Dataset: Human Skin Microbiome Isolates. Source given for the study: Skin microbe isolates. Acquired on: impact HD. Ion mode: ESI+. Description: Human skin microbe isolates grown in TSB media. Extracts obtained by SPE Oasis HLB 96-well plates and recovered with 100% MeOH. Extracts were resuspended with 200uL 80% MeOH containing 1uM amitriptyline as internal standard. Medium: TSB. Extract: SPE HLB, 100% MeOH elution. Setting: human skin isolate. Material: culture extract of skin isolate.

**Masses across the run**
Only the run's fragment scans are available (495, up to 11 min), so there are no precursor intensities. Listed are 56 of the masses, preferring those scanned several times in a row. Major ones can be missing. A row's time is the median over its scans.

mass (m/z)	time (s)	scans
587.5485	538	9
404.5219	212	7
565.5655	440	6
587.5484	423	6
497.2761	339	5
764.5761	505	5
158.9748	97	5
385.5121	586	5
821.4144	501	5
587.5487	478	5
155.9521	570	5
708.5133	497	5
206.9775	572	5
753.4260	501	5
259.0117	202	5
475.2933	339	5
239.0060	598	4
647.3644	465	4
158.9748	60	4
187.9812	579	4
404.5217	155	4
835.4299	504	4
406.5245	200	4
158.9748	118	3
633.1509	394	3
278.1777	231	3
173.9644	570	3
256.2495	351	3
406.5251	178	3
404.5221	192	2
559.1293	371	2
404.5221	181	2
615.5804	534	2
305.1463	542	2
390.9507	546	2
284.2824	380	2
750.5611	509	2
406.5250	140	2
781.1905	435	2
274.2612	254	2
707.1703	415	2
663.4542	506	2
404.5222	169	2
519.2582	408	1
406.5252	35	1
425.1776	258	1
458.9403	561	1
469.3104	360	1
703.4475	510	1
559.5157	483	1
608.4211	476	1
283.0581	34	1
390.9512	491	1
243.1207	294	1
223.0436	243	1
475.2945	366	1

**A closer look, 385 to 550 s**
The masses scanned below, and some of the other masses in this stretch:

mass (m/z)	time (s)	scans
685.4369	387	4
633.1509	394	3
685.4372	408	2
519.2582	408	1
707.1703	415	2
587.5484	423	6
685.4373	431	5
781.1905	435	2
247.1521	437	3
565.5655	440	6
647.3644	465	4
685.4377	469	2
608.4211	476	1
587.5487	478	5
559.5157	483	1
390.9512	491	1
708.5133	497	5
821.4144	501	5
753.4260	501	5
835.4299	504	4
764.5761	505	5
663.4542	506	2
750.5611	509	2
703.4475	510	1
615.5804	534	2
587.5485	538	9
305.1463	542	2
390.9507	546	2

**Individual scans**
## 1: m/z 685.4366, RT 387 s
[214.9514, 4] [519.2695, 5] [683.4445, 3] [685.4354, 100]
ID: Best ion formula, uncertain: C42H63NaO4P+. A better scan would help confirm this.

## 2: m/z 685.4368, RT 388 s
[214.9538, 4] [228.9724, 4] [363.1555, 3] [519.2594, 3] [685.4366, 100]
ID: Best ion formula, uncertain: C42H63NaO4P+. A better scan would help confirm this.

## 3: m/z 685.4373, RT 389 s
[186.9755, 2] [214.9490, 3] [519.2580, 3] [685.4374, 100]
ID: Best ion formula, uncertain: C42H63NaO4P+. A better scan would help confirm this.

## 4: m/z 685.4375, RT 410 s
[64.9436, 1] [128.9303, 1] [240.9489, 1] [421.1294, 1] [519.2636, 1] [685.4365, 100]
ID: Best ion formula, uncertain: C42H63NaO4P+. This ion alone may not settle the call.

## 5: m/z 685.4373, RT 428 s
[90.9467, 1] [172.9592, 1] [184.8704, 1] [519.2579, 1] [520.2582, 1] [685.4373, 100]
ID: Ion formula C42H63NaO4P+; adduct and structure open. This ion alone may not settle the call.

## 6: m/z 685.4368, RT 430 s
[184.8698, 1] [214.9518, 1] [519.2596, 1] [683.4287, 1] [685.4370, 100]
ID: Best ion formula, uncertain: C37H67O7P2+. A better scan would help confirm this.

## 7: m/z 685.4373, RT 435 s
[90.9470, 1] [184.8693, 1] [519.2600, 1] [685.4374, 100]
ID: Ion formula C42H63NaO4P+; adduct and structure open. This ion alone may not settle the call.

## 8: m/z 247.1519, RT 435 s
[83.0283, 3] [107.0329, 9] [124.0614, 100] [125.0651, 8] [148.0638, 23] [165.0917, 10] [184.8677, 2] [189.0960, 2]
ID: No confident match or formula.

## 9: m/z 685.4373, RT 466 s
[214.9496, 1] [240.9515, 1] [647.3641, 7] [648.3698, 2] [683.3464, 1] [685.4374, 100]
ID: Best ion formula, uncertain: C42H63NaO4P+. This ion alone may not settle the call.

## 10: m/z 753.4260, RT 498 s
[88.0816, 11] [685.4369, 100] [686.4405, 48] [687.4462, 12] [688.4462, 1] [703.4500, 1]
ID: Ranked ion formulas (unconfirmed): C40H67O9P2+, score 0.11.

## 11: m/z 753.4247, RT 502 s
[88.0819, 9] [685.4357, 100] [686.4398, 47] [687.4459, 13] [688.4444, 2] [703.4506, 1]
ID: Ranked ion formulas (unconfirmed): C40H67O9P2+, score 0.11.

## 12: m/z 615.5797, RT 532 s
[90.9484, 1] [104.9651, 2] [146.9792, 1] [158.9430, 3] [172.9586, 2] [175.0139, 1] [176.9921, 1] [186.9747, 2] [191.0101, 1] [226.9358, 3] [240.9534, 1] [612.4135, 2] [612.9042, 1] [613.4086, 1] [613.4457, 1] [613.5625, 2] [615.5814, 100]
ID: Likely inorganic or metal-containing ion. Estimated probability 0.65.

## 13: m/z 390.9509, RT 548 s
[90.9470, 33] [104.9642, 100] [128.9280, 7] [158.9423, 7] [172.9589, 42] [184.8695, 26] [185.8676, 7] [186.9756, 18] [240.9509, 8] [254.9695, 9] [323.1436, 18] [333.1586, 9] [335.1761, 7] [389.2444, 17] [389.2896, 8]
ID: Likely inorganic or metal-containing ion. Estimated probability 0.80.

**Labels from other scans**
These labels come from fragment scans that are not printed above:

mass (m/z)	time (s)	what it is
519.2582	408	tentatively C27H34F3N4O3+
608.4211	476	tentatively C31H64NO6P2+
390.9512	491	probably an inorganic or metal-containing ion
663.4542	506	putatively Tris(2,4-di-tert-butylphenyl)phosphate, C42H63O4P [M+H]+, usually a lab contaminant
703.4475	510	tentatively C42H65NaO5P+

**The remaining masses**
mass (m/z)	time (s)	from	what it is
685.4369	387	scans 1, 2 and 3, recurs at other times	tentatively C42H63NaO4P+ (perhaps background, or a peak's tail)
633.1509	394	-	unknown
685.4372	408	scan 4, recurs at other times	tentatively C42H63NaO4P+ (perhaps background, or a peak's tail)
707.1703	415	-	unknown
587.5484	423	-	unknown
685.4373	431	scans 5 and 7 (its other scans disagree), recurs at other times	probably C42H63NaO4P+ (perhaps background, or a peak's tail)
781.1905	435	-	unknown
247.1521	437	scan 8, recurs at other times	unknown (perhaps background, or a peak's tail)
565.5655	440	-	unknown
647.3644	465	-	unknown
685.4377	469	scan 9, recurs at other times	tentatively C42H63NaO4P+ (perhaps background, or a peak's tail)
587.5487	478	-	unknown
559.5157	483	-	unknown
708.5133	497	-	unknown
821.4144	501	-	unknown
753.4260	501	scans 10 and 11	unknown
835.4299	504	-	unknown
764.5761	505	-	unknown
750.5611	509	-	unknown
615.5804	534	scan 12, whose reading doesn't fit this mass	unknown
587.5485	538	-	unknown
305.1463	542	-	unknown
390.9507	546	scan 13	probably an inorganic or metal-containing ion